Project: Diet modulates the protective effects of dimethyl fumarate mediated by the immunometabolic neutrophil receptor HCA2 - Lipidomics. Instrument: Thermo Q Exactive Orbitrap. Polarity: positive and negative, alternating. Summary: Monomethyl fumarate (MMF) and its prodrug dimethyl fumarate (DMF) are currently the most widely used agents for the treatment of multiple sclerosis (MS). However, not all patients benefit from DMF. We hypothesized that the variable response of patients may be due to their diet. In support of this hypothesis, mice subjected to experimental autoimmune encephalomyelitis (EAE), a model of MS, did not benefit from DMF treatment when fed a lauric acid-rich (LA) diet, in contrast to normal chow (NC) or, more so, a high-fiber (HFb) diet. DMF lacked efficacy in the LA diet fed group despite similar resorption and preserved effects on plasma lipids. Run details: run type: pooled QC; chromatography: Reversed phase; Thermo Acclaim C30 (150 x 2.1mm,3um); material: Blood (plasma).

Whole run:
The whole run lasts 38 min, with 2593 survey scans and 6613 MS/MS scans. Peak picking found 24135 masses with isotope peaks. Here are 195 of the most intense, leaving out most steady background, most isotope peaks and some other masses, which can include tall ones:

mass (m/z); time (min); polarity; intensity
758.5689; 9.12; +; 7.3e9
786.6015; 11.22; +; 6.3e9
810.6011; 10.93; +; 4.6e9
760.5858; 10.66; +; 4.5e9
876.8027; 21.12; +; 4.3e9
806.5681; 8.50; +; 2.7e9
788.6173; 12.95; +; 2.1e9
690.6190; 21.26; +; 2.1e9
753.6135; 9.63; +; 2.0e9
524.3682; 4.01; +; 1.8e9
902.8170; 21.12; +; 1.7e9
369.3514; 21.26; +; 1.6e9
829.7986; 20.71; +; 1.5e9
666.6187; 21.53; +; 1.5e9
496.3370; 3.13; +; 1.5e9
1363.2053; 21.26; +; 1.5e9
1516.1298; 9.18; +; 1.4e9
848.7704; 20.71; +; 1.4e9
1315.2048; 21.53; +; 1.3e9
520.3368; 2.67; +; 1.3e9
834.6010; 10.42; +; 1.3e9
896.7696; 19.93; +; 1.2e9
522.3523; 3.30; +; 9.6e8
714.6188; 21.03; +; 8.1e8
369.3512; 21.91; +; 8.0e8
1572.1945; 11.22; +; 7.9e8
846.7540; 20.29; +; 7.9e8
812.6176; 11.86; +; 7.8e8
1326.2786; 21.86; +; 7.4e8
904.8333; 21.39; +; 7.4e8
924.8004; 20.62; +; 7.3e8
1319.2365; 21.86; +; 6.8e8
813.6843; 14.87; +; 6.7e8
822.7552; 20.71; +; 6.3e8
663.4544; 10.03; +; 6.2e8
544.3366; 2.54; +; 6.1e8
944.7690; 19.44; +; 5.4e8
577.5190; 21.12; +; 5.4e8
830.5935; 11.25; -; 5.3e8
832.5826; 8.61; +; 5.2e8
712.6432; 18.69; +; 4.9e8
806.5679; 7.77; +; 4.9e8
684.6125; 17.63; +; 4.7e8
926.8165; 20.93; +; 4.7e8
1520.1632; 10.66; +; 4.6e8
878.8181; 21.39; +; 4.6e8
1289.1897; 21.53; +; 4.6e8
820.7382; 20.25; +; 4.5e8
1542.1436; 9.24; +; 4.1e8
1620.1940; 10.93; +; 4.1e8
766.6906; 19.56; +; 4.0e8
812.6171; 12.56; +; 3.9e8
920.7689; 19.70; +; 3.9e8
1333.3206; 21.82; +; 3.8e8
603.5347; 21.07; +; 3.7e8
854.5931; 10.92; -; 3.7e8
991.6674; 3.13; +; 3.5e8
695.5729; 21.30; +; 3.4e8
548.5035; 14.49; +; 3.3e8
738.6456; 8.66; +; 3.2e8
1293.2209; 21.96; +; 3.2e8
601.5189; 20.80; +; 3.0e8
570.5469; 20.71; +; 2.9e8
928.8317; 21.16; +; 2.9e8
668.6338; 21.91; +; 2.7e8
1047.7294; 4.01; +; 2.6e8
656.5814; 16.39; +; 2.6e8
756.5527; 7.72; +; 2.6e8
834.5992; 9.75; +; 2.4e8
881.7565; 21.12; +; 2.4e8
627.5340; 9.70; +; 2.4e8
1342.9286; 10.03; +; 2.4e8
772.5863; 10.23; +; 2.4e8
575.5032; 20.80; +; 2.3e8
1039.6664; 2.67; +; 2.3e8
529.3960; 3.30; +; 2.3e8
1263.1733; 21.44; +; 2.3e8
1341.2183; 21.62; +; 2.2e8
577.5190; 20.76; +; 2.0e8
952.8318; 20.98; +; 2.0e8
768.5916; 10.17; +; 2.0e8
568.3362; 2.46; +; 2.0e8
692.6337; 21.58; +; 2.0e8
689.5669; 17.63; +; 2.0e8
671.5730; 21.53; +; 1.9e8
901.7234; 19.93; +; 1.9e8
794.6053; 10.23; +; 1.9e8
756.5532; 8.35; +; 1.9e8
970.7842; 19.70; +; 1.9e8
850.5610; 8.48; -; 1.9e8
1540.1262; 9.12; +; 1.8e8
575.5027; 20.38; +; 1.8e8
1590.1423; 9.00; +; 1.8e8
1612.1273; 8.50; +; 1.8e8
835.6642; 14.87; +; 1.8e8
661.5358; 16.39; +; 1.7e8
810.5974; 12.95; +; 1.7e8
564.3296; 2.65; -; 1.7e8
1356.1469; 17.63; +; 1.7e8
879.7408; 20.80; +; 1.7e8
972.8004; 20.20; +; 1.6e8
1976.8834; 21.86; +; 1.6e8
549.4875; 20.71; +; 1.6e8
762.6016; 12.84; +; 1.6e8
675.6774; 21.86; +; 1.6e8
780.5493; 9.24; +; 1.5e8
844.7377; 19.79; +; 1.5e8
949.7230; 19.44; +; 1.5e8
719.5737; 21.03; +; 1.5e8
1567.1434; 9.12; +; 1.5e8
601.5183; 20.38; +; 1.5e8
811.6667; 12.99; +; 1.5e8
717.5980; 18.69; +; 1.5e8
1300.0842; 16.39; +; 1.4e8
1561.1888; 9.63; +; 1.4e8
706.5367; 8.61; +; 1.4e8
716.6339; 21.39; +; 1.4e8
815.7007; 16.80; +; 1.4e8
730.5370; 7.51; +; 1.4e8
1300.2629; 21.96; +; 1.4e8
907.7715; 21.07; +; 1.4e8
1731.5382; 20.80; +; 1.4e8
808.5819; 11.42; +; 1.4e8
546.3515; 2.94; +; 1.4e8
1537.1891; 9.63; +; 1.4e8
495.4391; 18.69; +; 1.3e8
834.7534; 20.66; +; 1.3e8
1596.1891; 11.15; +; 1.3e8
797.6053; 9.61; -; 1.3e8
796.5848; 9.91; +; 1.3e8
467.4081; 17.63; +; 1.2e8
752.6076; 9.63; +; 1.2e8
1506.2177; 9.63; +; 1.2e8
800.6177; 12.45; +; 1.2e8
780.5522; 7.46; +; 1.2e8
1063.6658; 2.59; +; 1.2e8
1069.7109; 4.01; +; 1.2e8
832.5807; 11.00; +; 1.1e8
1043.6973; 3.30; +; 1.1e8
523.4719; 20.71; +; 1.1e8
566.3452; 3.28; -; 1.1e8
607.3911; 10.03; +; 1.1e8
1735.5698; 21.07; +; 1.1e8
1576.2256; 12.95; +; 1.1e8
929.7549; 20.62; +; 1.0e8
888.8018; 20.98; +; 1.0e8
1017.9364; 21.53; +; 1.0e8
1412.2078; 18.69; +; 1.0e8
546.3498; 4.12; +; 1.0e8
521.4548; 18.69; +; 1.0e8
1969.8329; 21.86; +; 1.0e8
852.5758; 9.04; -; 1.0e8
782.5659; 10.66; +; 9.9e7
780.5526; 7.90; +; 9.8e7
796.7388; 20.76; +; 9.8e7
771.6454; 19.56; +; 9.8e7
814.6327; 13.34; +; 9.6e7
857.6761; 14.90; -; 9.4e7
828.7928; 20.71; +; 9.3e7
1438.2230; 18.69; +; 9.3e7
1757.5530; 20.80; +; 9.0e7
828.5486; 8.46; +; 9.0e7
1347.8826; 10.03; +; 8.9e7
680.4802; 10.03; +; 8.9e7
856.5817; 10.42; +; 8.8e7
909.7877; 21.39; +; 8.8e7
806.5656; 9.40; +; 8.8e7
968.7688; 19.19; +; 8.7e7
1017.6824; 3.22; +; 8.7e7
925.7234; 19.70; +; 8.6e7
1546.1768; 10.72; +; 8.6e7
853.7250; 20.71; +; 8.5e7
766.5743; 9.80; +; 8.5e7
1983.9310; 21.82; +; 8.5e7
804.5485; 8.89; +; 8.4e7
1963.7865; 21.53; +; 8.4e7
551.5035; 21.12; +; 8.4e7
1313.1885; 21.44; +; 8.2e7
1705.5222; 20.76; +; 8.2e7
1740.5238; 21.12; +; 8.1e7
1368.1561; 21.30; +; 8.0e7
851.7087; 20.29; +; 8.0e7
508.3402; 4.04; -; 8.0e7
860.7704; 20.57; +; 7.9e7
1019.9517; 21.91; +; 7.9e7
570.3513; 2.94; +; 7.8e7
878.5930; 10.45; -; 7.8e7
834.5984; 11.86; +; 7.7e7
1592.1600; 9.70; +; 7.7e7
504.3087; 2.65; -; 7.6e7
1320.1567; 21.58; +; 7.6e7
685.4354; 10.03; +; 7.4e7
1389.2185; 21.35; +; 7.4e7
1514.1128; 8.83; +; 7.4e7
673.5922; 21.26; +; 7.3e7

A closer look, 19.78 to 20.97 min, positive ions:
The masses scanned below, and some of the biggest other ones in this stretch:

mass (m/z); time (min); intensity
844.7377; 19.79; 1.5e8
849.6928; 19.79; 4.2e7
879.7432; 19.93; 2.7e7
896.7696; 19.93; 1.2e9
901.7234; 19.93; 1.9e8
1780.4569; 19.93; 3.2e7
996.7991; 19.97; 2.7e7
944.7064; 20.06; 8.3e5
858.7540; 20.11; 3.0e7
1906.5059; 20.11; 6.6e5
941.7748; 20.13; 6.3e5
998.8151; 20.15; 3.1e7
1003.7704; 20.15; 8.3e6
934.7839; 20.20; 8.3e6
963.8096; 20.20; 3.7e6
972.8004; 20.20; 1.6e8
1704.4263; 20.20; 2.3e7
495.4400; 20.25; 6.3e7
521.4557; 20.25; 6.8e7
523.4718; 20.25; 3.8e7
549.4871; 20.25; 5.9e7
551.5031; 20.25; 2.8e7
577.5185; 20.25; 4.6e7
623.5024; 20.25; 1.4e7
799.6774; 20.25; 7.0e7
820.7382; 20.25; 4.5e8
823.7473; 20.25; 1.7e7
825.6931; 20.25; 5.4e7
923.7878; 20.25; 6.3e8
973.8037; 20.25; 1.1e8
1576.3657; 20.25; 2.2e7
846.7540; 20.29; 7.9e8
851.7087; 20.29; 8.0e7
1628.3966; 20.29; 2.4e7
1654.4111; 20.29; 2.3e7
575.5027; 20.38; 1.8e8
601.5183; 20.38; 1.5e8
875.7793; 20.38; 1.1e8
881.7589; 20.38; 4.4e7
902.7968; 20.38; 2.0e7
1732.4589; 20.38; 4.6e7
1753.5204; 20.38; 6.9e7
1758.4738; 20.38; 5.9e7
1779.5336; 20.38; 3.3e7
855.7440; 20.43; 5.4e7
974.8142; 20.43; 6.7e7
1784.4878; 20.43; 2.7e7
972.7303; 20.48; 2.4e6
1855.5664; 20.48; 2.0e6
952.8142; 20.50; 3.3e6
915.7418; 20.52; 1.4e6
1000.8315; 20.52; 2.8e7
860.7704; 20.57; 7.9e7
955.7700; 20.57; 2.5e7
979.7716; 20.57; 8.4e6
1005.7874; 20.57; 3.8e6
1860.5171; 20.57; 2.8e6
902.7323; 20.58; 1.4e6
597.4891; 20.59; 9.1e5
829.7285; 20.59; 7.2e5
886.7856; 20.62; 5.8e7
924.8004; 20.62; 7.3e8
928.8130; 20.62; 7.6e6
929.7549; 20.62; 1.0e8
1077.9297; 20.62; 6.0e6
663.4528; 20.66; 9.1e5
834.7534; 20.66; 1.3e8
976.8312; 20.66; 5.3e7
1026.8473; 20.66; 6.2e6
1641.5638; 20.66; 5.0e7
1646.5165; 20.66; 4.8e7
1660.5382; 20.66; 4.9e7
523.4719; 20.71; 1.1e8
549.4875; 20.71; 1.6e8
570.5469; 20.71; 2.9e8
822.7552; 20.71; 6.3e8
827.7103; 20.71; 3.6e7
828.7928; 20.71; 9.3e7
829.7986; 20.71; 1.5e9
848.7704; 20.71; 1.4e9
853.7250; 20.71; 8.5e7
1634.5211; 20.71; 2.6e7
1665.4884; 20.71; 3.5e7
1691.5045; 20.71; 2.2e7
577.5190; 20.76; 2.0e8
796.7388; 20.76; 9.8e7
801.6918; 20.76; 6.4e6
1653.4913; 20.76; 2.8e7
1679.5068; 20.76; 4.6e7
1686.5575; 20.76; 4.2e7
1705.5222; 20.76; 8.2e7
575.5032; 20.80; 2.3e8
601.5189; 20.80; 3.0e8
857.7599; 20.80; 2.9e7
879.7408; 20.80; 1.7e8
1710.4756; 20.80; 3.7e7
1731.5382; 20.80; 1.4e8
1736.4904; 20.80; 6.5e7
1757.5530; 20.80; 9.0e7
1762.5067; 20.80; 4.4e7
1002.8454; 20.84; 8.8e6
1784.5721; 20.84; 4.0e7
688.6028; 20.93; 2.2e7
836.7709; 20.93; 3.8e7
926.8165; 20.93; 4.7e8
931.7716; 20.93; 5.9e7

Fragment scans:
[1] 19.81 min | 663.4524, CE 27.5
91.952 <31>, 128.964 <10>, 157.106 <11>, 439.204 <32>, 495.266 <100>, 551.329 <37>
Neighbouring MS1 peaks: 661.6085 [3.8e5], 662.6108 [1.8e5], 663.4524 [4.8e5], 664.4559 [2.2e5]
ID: [M+H]+ of C42H63O4P; probably Tris(2,4-di-tert-butylphenyl)phosphate, CC(C)(C)c1ccc(OP(=O)(Oc2ccc(C(C)(C)C)cc2C(C)(C)C)Oc2ccc(C(C)(C)C)cc2C(C)(C)C)c(C(C)(C)C)c1 or a near isomer.
Candidates for C42H63O4P [M+H]+, with the chance of each:
Tris(2,4-di-tert-butylphenyl)phosphate, CC(C)(C)c1ccc(OP(=O)(Oc2ccc(C(C)(C)C)cc2C(C)(C)C)Oc2ccc(C(C)(C)C)cc2C(C)(C)C)c(C(C)(C)C)c1 38%
tris(3,5-ditert-butylphenyl) phosphate, CC(C)(C)c1cc(OP(=O)(Oc2cc(C(C)(C)C)cc(C(C)(C)C)c2)Oc2cc(C(C)(C)C)cc(C(C)(C)C)c2)cc(C(C)(C)C)c1 4%
other 58%
Assigned peaks:
m/z 551.329 C34H48O4P+
m/z 495.266 C30H40O4P+
m/z 439.204 C26H32O4P+

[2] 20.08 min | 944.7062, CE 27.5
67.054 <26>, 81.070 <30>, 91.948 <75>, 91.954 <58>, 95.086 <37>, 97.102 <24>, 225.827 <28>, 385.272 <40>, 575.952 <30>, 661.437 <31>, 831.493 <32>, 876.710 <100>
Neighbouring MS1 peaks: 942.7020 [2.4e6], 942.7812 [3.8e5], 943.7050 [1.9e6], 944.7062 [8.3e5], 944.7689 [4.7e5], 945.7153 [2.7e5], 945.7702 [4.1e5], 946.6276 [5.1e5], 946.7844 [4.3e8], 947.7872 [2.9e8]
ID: Best ion formula, uncertain: C58H99KNO6+. Another ion of the same compound would help confirm this.
Assigned peaks:
m/z 97.102 C7H13+
m/z 95.086 C7H11+
m/z 81.070 C6H9+
m/z 67.054 C5H7+

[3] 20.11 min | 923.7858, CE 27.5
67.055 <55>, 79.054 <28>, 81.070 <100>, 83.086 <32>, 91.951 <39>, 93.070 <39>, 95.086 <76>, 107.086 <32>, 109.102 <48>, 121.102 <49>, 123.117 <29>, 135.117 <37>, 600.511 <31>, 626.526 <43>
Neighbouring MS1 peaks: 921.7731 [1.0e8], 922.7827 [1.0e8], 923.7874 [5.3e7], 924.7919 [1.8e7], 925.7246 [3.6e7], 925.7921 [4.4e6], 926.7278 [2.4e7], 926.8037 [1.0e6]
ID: Best ion formula, uncertain: C59H104NO6+.

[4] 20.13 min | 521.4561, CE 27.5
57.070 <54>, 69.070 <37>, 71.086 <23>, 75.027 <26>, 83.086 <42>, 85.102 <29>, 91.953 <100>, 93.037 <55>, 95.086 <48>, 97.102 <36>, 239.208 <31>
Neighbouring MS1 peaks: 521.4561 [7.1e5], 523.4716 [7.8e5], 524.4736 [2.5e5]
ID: Best ion formula, uncertain: C33H61O4+.
Assigned peaks:
m/z 97.102 C7H13+
m/z 95.086 C7H11+
m/z 85.102 C6H13+
m/z 83.086 C6H11+
m/z 71.086 C5H11+
m/z 69.070 C5H9+
m/z 57.070 C4H9+

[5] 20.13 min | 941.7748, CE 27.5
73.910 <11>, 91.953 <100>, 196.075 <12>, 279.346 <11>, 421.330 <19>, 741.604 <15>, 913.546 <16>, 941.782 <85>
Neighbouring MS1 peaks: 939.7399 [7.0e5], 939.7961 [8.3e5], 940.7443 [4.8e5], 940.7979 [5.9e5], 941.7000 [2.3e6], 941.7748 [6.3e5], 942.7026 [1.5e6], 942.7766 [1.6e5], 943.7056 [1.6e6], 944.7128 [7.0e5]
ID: Composition C57H106NaO8+; not identified further. Another ion of the same compound would help confirm this. Some main peaks are unassigned, so the spectrum may be mixed. The spectrum may be mixed.

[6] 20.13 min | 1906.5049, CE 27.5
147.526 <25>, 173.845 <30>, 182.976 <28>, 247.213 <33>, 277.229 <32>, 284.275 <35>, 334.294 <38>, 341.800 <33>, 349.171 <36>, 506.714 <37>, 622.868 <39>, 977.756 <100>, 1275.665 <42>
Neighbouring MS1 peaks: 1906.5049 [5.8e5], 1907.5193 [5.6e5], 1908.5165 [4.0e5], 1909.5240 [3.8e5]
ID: Best ion formula, uncertain: C126H201O12+. Another ion of the same compound would help confirm this. Some main peaks are unassigned, so the spectrum may be mixed.

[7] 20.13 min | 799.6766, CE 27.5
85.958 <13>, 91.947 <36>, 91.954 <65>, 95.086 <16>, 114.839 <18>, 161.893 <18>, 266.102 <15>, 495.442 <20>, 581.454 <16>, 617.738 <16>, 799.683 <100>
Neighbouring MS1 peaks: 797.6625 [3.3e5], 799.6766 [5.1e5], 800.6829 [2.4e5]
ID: Best ion formula, uncertain: C49H92NaO6+. A better scan would help confirm this. Some main peaks are unassigned, so the spectrum may be mixed.

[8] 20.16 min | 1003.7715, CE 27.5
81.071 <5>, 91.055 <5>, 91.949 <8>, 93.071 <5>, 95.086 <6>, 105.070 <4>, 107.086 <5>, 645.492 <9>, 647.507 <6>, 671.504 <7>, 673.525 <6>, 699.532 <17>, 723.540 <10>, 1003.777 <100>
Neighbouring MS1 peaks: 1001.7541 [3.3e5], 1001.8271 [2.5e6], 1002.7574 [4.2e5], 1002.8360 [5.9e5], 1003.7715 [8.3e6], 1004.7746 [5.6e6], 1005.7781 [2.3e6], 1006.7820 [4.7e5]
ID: Best ion formula, uncertain: C65H104NaO6+.
Assigned peaks:
m/z 1003.777 C65H104NaO6+ (precursor)
m/z 107.086 C8H11+
m/z 105.070 C8H9+
m/z 95.086 C7H11+
m/z 93.071 C7H9+
m/z 91.055 C7H7+
m/z 81.071 C6H9+

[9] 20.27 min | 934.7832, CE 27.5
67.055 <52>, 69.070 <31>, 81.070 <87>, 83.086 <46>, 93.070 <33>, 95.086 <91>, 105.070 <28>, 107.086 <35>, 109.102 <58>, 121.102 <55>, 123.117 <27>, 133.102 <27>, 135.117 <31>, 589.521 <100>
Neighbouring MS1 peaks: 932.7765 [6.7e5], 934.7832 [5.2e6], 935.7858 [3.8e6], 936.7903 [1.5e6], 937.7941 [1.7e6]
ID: Ion C60H104NO6+, likely [M+NH4]+ of C60H100O6; structure open. Likely class: Glycerolipids.
Assigned peaks:
m/z 589.521 C38H69O4+
m/z 135.117 C10H15+
m/z 133.102 C10H13+
m/z 123.117 C9H15+
m/z 121.102 C9H13+
m/z 109.102 C8H13+
m/z 107.086 C8H11+
m/z 105.070 C8H9+
m/z 95.086 C7H11+
m/z 93.070 C7H9+
m/z 83.086 C6H11+
m/z 81.070 C6H9+
m/z 69.070 C5H9+
m/z 67.055 C5H7+

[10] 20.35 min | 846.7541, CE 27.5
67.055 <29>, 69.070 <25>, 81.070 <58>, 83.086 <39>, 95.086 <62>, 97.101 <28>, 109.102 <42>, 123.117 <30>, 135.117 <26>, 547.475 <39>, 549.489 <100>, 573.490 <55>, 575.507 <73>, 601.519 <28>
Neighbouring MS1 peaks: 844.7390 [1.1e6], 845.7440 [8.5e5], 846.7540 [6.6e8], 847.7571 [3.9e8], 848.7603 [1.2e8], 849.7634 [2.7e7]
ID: Level 3: TG 50:3 | C53H96O6 | [M+NH4]+.
Assigned peaks:
m/z 601.519 C39H69O4+
m/z 575.507 C37H67O4+
m/z 573.490 C37H65O4+
m/z 549.489 C35H65O4+
m/z 547.475 C35H63O4+
m/z 135.117 C10H15+
m/z 123.117 C9H15+
m/z 109.102 C8H13+
m/z 97.101 C7H13+
m/z 95.086 C7H11+
m/z 83.086 C6H11+
m/z 81.070 C6H9+
m/z 69.070 C5H9+
m/z 67.055 C5H7+

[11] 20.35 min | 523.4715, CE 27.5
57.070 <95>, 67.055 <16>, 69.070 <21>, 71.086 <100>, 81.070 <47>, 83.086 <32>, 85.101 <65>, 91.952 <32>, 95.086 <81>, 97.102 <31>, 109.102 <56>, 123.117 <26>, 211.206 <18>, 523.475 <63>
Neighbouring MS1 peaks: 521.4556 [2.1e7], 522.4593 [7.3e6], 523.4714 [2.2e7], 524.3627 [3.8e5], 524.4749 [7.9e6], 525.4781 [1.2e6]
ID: Composition C33H63O4+; not identified further.
Assigned peaks:
m/z 523.475 C33H63O4+ (precursor)
m/z 211.206 C14H27O+
m/z 123.117 C9H15+
m/z 109.102 C8H13+
m/z 97.102 C7H13+
m/z 95.086 C7H11+
m/z 85.101 C6H13+
m/z 83.086 C6H11+
m/z 81.070 C6H9+
m/z 71.086 C5H11+
m/z 69.070 C5H9+
m/z 67.055 C5H7+
m/z 57.070 C4H9+

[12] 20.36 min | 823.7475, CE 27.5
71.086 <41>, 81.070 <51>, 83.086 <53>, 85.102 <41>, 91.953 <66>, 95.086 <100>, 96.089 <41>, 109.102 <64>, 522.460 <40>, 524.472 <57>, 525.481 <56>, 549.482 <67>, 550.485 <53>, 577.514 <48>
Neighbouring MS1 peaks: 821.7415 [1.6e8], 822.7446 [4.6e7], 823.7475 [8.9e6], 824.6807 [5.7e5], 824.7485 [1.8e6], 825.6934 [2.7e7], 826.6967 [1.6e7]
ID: Composition C50H99N2O6+; not identified further. Another ion of the same compound would help confirm this.
Assigned peaks:
m/z 577.514 C32H69N2O6+
m/z 550.485 C34H64NO4+
m/z 549.482 C30H65N2O6+
m/z 524.472 C32H62NO4+
m/z 109.102 C8H13+
m/z 95.086 C7H11+
m/z 85.102 C6H13+
m/z 83.086 C6H11+
m/z 81.070 C6H9+
m/z 71.086 C5H11+

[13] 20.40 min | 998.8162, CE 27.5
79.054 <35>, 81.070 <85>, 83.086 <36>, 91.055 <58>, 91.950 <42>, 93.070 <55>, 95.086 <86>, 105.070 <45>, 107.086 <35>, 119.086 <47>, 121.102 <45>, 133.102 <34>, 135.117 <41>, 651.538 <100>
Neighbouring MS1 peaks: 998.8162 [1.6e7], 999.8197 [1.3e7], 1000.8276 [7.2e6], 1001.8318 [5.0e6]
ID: Level 3: TG 62:11 | C65H104O6 | [M+NH4]+.
Assigned peaks:
m/z 651.538 C43H71O4+
m/z 135.117 C10H15+
m/z 133.102 C10H13+
m/z 121.102 C9H13+
m/z 119.086 C9H11+
m/z 107.086 C8H11+
m/z 105.070 C8H9+
m/z 95.086 C7H11+
m/z 93.070 C7H9+
m/z 91.055 C7H7+
m/z 83.086 C6H11+
m/z 81.070 C6H9+
m/z 79.054 C6H7+

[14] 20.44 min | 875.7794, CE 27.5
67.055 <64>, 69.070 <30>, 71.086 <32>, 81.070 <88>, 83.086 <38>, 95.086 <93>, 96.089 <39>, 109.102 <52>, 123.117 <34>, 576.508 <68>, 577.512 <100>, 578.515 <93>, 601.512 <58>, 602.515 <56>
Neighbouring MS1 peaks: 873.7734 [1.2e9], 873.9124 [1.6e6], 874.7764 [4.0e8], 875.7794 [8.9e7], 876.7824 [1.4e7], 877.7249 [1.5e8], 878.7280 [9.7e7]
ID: Composition C54H103N2O6+; not identified further. Another ion of the same compound would help confirm this.
Assigned peaks:
m/z 602.515 C38H68NO4+
m/z 601.512 C34H69N2O6+
m/z 578.515 C36H68NO4+
m/z 577.512 C32H69N2O6+
m/z 123.117 C9H15+
m/z 109.102 C8H13+
m/z 95.086 C7H11+
m/z 83.086 C6H11+
m/z 81.070 C6H9+
m/z 71.086 C5H11+
m/z 69.070 C5H9+
m/z 67.055 C5H7+

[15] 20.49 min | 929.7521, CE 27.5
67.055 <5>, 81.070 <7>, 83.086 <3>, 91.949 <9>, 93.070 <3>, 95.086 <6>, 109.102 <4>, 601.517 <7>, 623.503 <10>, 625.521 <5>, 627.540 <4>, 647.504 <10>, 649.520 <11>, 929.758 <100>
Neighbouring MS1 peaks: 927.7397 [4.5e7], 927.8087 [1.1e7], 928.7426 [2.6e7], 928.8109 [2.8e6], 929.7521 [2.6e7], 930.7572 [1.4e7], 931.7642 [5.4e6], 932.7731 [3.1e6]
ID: Best ion formula, uncertain: C59H102NaO6+.
Assigned peaks:
m/z 929.758 C59H102NaO6+ (precursor)
m/z 109.102 C8H13+
m/z 95.086 C7H11+
m/z 93.070 C7H9+
m/z 83.086 C6H11+
m/z 81.070 C6H9+
m/z 67.055 C5H7+

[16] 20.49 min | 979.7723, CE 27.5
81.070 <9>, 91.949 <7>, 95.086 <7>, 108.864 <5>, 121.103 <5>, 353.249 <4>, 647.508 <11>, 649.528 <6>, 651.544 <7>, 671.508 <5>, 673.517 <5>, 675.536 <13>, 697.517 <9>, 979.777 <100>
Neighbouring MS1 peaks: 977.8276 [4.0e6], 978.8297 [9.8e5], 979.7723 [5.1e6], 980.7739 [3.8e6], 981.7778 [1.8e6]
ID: Best ion formula, uncertain: C63H104NaO6+.
Assigned peaks:
m/z 979.777 C63H104NaO6+ (precursor)
m/z 121.103 C9H13+
m/z 95.086 C7H11+
m/z 81.070 C6H9+

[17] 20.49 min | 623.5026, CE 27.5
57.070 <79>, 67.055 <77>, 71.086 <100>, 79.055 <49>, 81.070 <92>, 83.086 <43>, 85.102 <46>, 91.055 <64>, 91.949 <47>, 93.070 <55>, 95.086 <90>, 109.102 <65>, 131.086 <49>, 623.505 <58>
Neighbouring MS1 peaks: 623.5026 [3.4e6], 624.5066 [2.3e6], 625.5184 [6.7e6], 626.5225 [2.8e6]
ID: Best ion formula, uncertain: C41H67O4+.
Assigned peaks:
m/z 623.505 C41H67O4+ (precursor)
m/z 131.086 C10H11+
m/z 109.102 C8H13+
m/z 95.086 C7H11+
m/z 93.070 C7H9+
m/z 91.055 C7H7+
m/z 85.102 C6H13+
m/z 83.086 C6H11+
m/z 81.070 C6H9+
m/z 79.055 C6H7+
m/z 71.086 C5H11+
m/z 67.055 C5H7+
m/z 57.070 C4H9+

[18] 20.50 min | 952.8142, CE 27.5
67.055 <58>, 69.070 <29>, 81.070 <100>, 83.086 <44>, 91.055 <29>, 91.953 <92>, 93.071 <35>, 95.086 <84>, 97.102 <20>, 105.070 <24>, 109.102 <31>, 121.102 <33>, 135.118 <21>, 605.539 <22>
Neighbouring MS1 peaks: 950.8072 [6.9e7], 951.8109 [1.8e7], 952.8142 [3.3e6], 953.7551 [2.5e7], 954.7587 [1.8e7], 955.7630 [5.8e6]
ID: By mass alone: 135.118 C10H15+, 121.102 C9H13+, 109.102 C8H13+, 105.070 C8H9+, 97.102 C7H13+, 95.086 C7H11+, 93.071 C7H9+, 91.055 C7H7+, 83.086 C6H11+, 81.070 C6H9+, 69.070 C5H9+, 67.055 C5H7+. Often a marker: 91.055 (benzyl or tropylium); isomers are possible. Formula: undetermined. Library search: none.

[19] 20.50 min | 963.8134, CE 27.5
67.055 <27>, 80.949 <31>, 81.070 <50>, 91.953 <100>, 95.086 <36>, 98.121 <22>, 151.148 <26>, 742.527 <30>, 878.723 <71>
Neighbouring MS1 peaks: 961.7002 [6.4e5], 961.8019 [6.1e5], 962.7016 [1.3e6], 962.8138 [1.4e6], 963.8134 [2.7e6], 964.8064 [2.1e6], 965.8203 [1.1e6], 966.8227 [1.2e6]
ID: Best ion formula, uncertain: C61H107N2O6+. Another ion of the same compound would help confirm this.
Assigned peaks:
m/z 878.723 C56H96NO6+
m/z 151.148 C11H19+
m/z 95.086 C7H11+
m/z 81.070 C6H9+
m/z 67.055 C5H7+

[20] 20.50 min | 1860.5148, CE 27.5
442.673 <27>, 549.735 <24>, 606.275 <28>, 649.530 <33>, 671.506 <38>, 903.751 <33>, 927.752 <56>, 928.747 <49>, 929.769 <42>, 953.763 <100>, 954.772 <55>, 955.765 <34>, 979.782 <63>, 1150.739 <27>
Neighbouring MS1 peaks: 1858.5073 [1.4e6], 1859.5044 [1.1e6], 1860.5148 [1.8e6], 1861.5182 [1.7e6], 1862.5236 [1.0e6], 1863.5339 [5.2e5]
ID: Composition C120H204NaO12+; not identified further. Another ion of the same compound would help confirm this. Some main peaks are unassigned, so the spectrum may be mixed.

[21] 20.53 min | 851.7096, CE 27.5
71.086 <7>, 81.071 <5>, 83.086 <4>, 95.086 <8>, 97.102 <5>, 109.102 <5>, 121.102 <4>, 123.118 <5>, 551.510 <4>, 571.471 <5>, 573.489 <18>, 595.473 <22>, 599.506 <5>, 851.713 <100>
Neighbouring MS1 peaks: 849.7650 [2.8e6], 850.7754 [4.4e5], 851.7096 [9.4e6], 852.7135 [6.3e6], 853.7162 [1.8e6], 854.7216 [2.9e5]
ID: Comes out with scan 10, and the two masses fit one molecule, C53H96O6, as [M+NH4]+ there and [M+Na]+ here. So this ion is probably C53H96NaO6+.
Assigned peaks:
m/z 851.713 C53H96NaO6+ (precursor)
m/z 595.473 C37H64NaO4+
m/z 551.510 C35H67O4+
m/z 123.118 C9H15+
m/z 121.102 C9H13+
m/z 109.102 C8H13+
m/z 97.102 C7H13+
m/z 95.086 C7H11+
m/z 83.086 C6H11+
m/z 81.071 C6H9+
m/z 71.086 C5H11+

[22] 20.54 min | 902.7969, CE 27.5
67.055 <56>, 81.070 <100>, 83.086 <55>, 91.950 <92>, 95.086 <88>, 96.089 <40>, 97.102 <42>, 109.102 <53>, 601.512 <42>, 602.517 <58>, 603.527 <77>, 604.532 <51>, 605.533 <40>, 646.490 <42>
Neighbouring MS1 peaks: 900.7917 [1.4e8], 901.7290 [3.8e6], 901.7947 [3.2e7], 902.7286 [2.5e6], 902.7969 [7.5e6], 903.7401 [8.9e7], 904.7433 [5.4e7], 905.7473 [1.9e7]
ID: By mass alone: 109.102 C8H13+, 97.102 C7H13+, 95.086 C7H11+, 83.086 C6H11+, 81.070 C6H9+, 67.055 C5H7+. Formula: undetermined. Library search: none.

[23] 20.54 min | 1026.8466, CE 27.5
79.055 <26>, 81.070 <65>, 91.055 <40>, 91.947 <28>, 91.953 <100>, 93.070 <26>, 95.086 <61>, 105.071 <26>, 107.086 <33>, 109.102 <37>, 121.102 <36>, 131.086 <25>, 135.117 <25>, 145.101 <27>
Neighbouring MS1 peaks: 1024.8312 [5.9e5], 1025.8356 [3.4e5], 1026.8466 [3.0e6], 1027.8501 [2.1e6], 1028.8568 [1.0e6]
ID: Best ion formula, uncertain: C67H112NO6+.
Assigned peaks:
m/z 145.101 C11H13+
m/z 135.117 C10H15+
m/z 131.086 C10H11+
m/z 121.102 C9H13+
m/z 109.102 C8H13+
m/z 107.086 C8H11+
m/z 105.071 C8H9+
m/z 95.086 C7H11+
m/z 93.070 C7H9+
m/z 91.055 C7H7+
m/z 81.070 C6H9+
m/z 79.055 C6H7+

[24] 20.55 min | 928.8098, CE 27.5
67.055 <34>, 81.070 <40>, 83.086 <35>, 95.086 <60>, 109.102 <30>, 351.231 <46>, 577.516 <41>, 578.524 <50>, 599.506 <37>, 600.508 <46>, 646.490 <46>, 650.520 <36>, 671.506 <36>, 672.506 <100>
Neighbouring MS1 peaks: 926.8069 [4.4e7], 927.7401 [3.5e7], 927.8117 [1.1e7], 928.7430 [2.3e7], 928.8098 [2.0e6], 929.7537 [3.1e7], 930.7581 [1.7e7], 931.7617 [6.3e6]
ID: By mass alone: 109.102 C8H13+, 95.086 C7H11+, 83.086 C6H11+, 81.070 C6H9+, 67.055 C5H7+. Formula: undetermined. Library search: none. The spectrum may be mixed.

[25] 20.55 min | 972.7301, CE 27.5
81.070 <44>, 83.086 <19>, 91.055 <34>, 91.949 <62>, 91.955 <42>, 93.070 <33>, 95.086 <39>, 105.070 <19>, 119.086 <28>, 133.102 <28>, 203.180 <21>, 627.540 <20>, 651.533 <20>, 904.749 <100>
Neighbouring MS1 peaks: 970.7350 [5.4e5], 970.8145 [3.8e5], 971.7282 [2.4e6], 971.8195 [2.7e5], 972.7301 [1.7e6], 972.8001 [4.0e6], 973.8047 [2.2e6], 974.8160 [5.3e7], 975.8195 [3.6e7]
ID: By mass alone: 133.102 C10H13+, 119.086 C9H11+, 105.070 C8H9+, 95.086 C7H11+, 93.070 C7H9+, 91.055 C7H7+, 83.086 C6H11+, 81.070 C6H9+. Often a marker: 91.055 (benzyl or tropylium); isomers are possible. Formula: undetermined. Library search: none. The spectrum may be mixed.

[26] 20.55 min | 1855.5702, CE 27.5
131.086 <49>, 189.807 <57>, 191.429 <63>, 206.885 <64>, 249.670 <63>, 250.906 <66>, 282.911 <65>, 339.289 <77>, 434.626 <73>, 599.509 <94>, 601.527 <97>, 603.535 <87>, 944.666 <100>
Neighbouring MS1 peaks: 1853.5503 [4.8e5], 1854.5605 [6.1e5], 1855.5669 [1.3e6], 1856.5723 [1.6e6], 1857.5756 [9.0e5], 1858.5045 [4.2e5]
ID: Composition C120H208NO12+; not identified further. Another ion of the same compound would help confirm this. Some main peaks are unassigned, so the spectrum may be mixed.

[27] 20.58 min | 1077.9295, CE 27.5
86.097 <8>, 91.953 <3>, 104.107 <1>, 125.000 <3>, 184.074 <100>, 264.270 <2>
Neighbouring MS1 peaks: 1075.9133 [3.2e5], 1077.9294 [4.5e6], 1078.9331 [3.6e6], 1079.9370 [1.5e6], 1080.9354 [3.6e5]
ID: Best ion formula, uncertain: C65H126N2O7P+.
Assigned peaks:
m/z 184.074 C5H15NO4P+
m/z 86.097 C5H12N+

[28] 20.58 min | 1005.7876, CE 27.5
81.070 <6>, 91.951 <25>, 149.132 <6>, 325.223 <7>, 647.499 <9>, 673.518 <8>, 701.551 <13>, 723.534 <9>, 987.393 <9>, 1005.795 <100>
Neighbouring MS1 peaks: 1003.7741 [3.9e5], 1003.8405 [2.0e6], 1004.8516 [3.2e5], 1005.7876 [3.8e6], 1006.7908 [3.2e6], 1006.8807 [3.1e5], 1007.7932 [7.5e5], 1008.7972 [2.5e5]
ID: Composition C65H106NaO6+; not identified further. Likely class: Glycerolipids. Another ion of the same compound would help confirm this.
Assigned peaks:
m/z 1005.795 C65H106NaO6+ (precursor)
m/z 647.499 C41H68NaO4+
m/z 81.070 C6H9+

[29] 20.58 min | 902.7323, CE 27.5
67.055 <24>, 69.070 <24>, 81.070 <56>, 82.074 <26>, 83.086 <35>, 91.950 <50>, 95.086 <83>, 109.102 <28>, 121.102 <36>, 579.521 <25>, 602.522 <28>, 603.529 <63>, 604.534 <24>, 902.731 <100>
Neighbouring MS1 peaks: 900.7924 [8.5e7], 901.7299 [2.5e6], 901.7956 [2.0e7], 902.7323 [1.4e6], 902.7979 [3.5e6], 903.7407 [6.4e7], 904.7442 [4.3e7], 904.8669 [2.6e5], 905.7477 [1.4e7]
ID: By mass alone: 121.102 C9H13+, 109.102 C8H13+, 95.086 C7H11+, 83.086 C6H11+, 81.070 C6H9+, 69.070 C5H9+, 67.055 C5H7+. Formula: undetermined. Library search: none. The spectrum may be mixed.

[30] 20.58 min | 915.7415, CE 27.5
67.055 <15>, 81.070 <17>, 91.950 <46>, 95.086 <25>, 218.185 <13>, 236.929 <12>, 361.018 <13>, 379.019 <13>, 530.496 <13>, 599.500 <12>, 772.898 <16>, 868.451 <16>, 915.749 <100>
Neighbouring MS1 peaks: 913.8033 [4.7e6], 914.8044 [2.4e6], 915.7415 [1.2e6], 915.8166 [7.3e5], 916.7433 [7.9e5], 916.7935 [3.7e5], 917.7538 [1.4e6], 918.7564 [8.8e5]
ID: Composition C58H100NaO6+; not identified further. Another ion of the same compound would help confirm this.

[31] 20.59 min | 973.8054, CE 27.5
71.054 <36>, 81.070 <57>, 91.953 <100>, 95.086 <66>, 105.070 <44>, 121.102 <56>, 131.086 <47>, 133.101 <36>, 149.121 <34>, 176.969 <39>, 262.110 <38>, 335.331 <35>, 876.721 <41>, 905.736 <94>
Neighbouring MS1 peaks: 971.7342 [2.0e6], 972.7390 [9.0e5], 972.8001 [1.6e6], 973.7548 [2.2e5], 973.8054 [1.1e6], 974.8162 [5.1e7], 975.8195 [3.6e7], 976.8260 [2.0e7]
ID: Composition C63H106NO6+; not identified further. The selected precursor is its M+1 isotope peak.

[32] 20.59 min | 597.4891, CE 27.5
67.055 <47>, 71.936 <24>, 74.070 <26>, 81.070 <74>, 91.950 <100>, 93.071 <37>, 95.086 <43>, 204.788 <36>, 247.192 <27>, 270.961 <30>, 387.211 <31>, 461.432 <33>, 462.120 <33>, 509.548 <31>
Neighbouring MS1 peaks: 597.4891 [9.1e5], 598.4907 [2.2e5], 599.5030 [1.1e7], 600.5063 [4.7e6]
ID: By mass alone: 95.086 C7H11+, 93.071 C7H9+, 81.070 C6H9+, 67.055 C5H7+. Formula: undetermined. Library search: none.

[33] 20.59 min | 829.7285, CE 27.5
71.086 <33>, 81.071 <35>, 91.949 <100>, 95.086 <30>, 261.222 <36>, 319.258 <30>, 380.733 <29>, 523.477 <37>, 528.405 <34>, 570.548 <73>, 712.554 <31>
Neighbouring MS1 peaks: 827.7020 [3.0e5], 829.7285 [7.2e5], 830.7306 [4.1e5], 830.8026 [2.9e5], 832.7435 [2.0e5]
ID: Best ion formula, uncertain: C53H97O6+. Some main peaks are unassigned, so the spectrum may be mixed.

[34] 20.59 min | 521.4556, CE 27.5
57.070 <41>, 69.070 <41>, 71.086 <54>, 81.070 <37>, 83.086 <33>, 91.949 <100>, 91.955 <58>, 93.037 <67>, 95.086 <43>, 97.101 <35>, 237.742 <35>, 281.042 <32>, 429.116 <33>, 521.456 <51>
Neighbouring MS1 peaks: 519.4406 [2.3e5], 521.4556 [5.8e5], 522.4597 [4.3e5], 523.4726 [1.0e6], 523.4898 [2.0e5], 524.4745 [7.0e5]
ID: Best ion formula, uncertain: C33H61O4+. Some main peaks are unassigned, so the spectrum may be mixed.

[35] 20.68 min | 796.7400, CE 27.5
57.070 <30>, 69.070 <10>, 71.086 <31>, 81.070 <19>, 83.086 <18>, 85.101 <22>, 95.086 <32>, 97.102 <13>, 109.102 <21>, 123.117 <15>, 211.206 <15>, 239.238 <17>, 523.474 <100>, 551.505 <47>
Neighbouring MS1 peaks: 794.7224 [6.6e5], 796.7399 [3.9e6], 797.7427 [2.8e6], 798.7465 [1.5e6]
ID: Lipid: TG 46:0 (C49H94O6, [M+NH4]+).
Assigned peaks:
m/z 551.505 C35H67O4+
m/z 523.474 C33H63O4+
m/z 239.238 C16H31O+
m/z 211.206 C14H27O+
m/z 123.117 C9H15+
m/z 109.102 C8H13+
m/z 97.102 C7H13+
m/z 95.086 C7H11+
m/z 85.101 C6H13+
m/z 83.086 C6H11+
m/z 81.070 C6H9+
m/z 71.086 C5H11+
m/z 69.070 C5H9+
m/z 57.070 C4H9+

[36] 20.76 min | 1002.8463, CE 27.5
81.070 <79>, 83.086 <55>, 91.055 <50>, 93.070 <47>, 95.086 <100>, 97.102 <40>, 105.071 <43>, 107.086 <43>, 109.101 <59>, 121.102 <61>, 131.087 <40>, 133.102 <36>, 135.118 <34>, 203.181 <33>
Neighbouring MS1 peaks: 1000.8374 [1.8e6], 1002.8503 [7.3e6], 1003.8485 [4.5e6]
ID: triacylglycerol; TG 62:9; C65H108O6; [M+NH4]+. Sum composition; the individual chains are not resolved.
Assigned peaks:
m/z 203.181 C15H23+
m/z 135.118 C10H15+
m/z 133.102 C10H13+
m/z 131.087 C10H11+
m/z 121.102 C9H13+
m/z 109.101 C8H13+
m/z 107.086 C8H11+
m/z 105.071 C8H9+
m/z 97.102 C7H13+
m/z 95.086 C7H11+
m/z 93.070 C7H9+
m/z 91.055 C7H7+
m/z 83.086 C6H11+
m/z 81.070 C6H9+

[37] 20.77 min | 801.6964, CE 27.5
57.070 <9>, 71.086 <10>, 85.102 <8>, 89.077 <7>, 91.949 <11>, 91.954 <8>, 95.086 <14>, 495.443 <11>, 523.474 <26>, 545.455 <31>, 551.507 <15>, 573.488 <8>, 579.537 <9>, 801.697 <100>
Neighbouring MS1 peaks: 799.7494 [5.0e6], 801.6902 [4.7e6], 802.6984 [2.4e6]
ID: Appears at about the same time as scan 35, and the two masses fit one molecule, C49H94O6, as [M+NH4]+ there and [M+Na]+ here. So this ion is probably C49H94NaO6+.
Assigned peaks:
m/z 801.697 C49H94NaO6+ (precursor)
m/z 573.488 C35H66NaO4+
m/z 545.455 C33H62NaO4+
m/z 95.086 C7H11+
m/z 85.102 C6H13+
m/z 71.086 C5H11+
m/z 57.070 C4H9+

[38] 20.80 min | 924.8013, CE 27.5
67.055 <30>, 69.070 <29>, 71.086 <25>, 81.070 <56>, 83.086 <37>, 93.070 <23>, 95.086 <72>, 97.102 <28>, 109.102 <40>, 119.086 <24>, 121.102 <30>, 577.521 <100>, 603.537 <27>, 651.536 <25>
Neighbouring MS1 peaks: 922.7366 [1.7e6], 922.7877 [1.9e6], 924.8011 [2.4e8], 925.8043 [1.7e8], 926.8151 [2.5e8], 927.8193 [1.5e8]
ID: triacylglycerol; TG 56:6; C59H102O6; [M+NH4]+.
Assigned peaks:
m/z 651.536 C43H71O4+
m/z 603.537 C39H71O4+
m/z 577.521 C37H69O4+
m/z 121.102 C9H13+
m/z 119.086 C9H11+
m/z 109.102 C8H13+
m/z 97.102 C7H13+
m/z 95.086 C7H11+
m/z 93.070 C7H9+
m/z 83.086 C6H11+
m/z 81.070 C6H9+
m/z 71.086 C5H11+
m/z 69.070 C5H9+
m/z 67.055 C5H7+

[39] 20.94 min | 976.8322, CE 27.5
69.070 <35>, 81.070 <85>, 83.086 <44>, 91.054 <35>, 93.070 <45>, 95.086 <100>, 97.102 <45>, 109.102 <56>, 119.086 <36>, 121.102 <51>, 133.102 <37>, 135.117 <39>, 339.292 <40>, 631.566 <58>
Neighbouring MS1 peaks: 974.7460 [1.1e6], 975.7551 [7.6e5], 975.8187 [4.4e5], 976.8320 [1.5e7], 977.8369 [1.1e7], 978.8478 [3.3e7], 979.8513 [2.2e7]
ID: Best ion formula, uncertain: C63H110NO6+.
Assigned peaks:
m/z 631.566 C41H75O4+
m/z 339.292 C21H39O3+
m/z 135.117 C10H15+
m/z 133.102 C10H13+
m/z 121.102 C9H13+
m/z 119.086 C9H11+
m/z 109.102 C8H13+
m/z 97.102 C7H13+
m/z 95.086 C7H11+
m/z 93.070 C7H9+
m/z 91.054 C7H7+
m/z 83.086 C6H11+
m/z 81.070 C6H9+
m/z 69.070 C5H9+

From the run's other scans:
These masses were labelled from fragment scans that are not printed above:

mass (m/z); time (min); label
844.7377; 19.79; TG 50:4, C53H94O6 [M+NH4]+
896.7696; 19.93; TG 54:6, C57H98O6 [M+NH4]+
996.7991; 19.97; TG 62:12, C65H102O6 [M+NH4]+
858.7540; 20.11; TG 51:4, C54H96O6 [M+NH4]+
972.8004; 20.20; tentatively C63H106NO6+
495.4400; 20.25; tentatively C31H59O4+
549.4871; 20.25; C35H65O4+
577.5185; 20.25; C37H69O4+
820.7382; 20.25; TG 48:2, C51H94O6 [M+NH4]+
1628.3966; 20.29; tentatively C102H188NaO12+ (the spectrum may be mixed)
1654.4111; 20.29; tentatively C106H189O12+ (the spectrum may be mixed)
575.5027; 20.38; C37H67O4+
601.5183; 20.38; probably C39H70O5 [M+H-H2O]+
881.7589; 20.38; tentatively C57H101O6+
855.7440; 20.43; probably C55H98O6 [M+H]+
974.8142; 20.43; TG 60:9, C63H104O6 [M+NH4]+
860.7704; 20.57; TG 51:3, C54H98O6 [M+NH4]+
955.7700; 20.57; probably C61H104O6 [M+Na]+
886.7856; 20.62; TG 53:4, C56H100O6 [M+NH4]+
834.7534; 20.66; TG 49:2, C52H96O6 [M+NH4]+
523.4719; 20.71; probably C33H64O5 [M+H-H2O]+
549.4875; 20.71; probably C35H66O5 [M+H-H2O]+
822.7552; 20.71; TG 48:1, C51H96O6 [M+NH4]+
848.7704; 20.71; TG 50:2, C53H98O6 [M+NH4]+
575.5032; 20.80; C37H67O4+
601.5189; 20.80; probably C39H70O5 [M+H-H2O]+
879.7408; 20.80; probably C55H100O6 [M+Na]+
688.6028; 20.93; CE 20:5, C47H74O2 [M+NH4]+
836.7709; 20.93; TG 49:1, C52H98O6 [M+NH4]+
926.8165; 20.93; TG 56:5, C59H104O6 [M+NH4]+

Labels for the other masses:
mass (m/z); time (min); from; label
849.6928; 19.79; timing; probably [M+Na]+ of the molecule that gives 844.7377 (TG 50:4)
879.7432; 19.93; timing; probably [M+H]+ of the molecule that gives 896.7696 (TG 54:6)
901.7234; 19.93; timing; probably [M+Na]+ of the molecule that gives 896.7696 (TG 54:6)
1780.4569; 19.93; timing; probably [2M+Na]+ of the molecule that gives 896.7696 (TG 54:6)
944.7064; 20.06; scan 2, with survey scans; probably an isotope peak of 943.7018, and not the ion that its scan alone suggests
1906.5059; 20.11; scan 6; tentatively C126H201O12+ (the spectrum may be mixed)
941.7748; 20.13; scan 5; probably C57H106NaO8+ (the spectrum may be mixed)
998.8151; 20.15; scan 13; TG 62:11, C65H104O6 [M+NH4]+
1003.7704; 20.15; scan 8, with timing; probably [M+Na]+ of the molecule that gives 998.8151 (TG 62:11)
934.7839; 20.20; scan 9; probably C60H100O6 [M+NH4]+
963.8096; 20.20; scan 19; tentatively C61H107N2O6+
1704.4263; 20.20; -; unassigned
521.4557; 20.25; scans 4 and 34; tentatively C33H61O4+
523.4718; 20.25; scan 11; C33H63O4+
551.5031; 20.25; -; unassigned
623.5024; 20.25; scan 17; tentatively C41H67O4+
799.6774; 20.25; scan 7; tentatively C49H92NaO6+ (the spectrum may be mixed)
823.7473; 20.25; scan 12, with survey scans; probably an isotope peak of 820.7382, and not the ion that its scan alone suggests
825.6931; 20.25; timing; probably [M+Na]+ of the molecule that gives 820.7382 (TG 48:2)
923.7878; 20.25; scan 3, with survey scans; probably an isotope peak of 922.7849
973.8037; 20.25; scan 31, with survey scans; probably an isotope peak of 972.8004
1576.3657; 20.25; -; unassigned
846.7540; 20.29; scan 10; TG 50:3, C53H96O6 [M+NH4]+
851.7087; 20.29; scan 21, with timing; probably [M+Na]+ of the molecule that gives 846.7540 (TG 50:3)
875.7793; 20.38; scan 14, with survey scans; probably an isotope peak of 872.7705, and not the ion that its scan alone suggests
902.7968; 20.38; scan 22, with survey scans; probably an isotope peak of 898.7852
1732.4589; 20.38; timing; probably [2M+Na]+ of the molecule that gives 855.7440 (C55H98O6)
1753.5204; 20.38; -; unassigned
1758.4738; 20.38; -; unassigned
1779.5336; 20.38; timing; probably [2M+NH4]+ of the molecule that gives 881.7589 (tentatively C57H100O6)
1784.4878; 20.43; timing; probably [2M+Na]+ of the molecule that gives 881.7589 (tentatively C57H100O6)
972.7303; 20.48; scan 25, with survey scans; probably an isotope peak of 971.7287
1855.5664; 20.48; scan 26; probably C120H208NO12+ (the spectrum may be mixed)
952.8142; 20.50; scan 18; unassigned
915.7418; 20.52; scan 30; probably C58H100NaO6+
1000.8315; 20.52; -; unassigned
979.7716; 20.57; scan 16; tentatively C63H104NaO6+
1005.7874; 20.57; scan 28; probably C65H106NaO6+
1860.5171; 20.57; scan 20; probably C120H204NaO12+ (the spectrum may be mixed)
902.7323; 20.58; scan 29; unassigned
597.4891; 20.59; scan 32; unassigned
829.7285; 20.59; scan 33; tentatively C53H97O6+ (the spectrum may be mixed)
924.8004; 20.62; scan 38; TG 56:6, C59H102O6 [M+NH4]+
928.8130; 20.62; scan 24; unassigned
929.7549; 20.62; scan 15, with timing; probably [M+Na]+ of the molecule that gives 924.8004 (TG 56:6)
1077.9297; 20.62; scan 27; tentatively C65H126N2O7P+
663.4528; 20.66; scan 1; likely Tris(2,4-di-tert-butylphenyl)phosphate or an isomer, C42H63O4P [M+H]+, usually a lab contaminant
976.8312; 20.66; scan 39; tentatively C63H110NO6+
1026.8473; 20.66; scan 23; tentatively C67H112NO6+
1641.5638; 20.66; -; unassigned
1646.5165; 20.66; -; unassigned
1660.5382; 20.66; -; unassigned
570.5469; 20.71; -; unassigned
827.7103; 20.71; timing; probably [M+Na]+ of the molecule that gives 822.7552 (TG 48:1)
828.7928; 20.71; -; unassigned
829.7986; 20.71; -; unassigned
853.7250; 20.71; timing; probably [M+Na]+ of the molecule that gives 848.7704 (TG 50:2)
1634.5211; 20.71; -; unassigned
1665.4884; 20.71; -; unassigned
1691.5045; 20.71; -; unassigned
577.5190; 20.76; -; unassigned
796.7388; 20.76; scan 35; TG 46:0, C49H94O6 [M+NH4]+
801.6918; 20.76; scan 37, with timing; probably [M+Na]+ of the molecule that gives 796.7388 (TG 46:0)
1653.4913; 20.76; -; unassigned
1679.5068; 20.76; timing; probably [2M+NH4]+ of the molecule that gives 848.7704 (TG 50:2)
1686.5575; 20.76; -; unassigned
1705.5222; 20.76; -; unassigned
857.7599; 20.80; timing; probably [M+H]+ of the molecule that gives 879.7408 (C55H100O6)
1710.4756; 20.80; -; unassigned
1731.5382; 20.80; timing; probably [2M+NH4]+ of the molecule that gives 879.7408 (C55H100O6)
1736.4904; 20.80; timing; probably [2M+Na]+ of the molecule that gives 879.7408 (C55H100O6)
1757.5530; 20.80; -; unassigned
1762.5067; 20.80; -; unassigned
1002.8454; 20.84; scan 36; TG 62:9, C65H108O6 [M+NH4]+
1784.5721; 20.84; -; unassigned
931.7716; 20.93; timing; probably [M+Na]+ of the molecule that gives 926.8165 (TG 56:5)

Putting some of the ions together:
- At 19.79 min, 2 masses probably come from one molecule, TG 50:4 (C53H94O6): 844.7377 [M+NH4]+ and 849.6928 [M+Na]+.
- At 19.93 min, 4 masses probably come from one molecule, TG 54:6 (C57H98O6): 896.7696 [M+NH4]+, 879.7432 [M+H]+, 901.7234 [M+Na]+ and 1780.4569 [2M+Na]+.
- At 20.15 min, 2 masses probably come from one molecule, TG 62:11 (C65H104O6): 998.8151 [M+NH4]+ and 1003.7704 [M+Na]+.
- At 20.25 min, 2 masses probably come from one molecule, TG 48:2 (C51H94O6): 820.7382 [M+NH4]+ and 825.6931 [M+Na]+.
- At 20.29 min, 2 masses probably come from one molecule, TG 50:3 (C53H96O6): 846.7540 [M+NH4]+ and 851.7087 [M+Na]+.
- At 20.38 min, 3 masses probably come from one molecule, C57H100O6: 881.7589 [M+H]+, 1784.4878 [2M+Na]+ and 1779.5336 [2M+NH4]+.
- At 20.43 min, 2 masses probably come from one molecule, C55H98O6: 855.7440 [M+H]+ and 1732.4589 [2M+Na]+.
- At 20.62 min, 2 masses probably come from one molecule, TG 56:6 (C59H102O6): 924.8004 [M+NH4]+ and 929.7549 [M+Na]+.
- At 20.71 min, 3 masses probably come from one molecule, TG 50:2 (C53H98O6): 848.7704 [M+NH4]+, 853.7250 [M+Na]+ and 1679.5068 [2M+NH4]+.
- At 20.71 min, 2 masses probably come from one molecule, TG 48:1 (C51H96O6): 822.7552 [M+NH4]+ and 827.7103 [M+Na]+.
- At 20.76 min, 2 masses probably come from one molecule, TG 46:0 (C49H94O6): 796.7388 [M+NH4]+ and 801.6918 [M+Na]+.
- At 20.80 min, 4 masses probably come from one molecule, C55H100O6: 879.7408 [M+Na]+, 857.7599 [M+H]+, 1736.4904 [2M+Na]+ and 1731.5382 [2M+NH4]+.
- At 20.93 min, 2 masses probably come from one molecule, TG 56:5 (C59H104O6): 926.8165 [M+NH4]+ and 931.7716 [M+Na]+.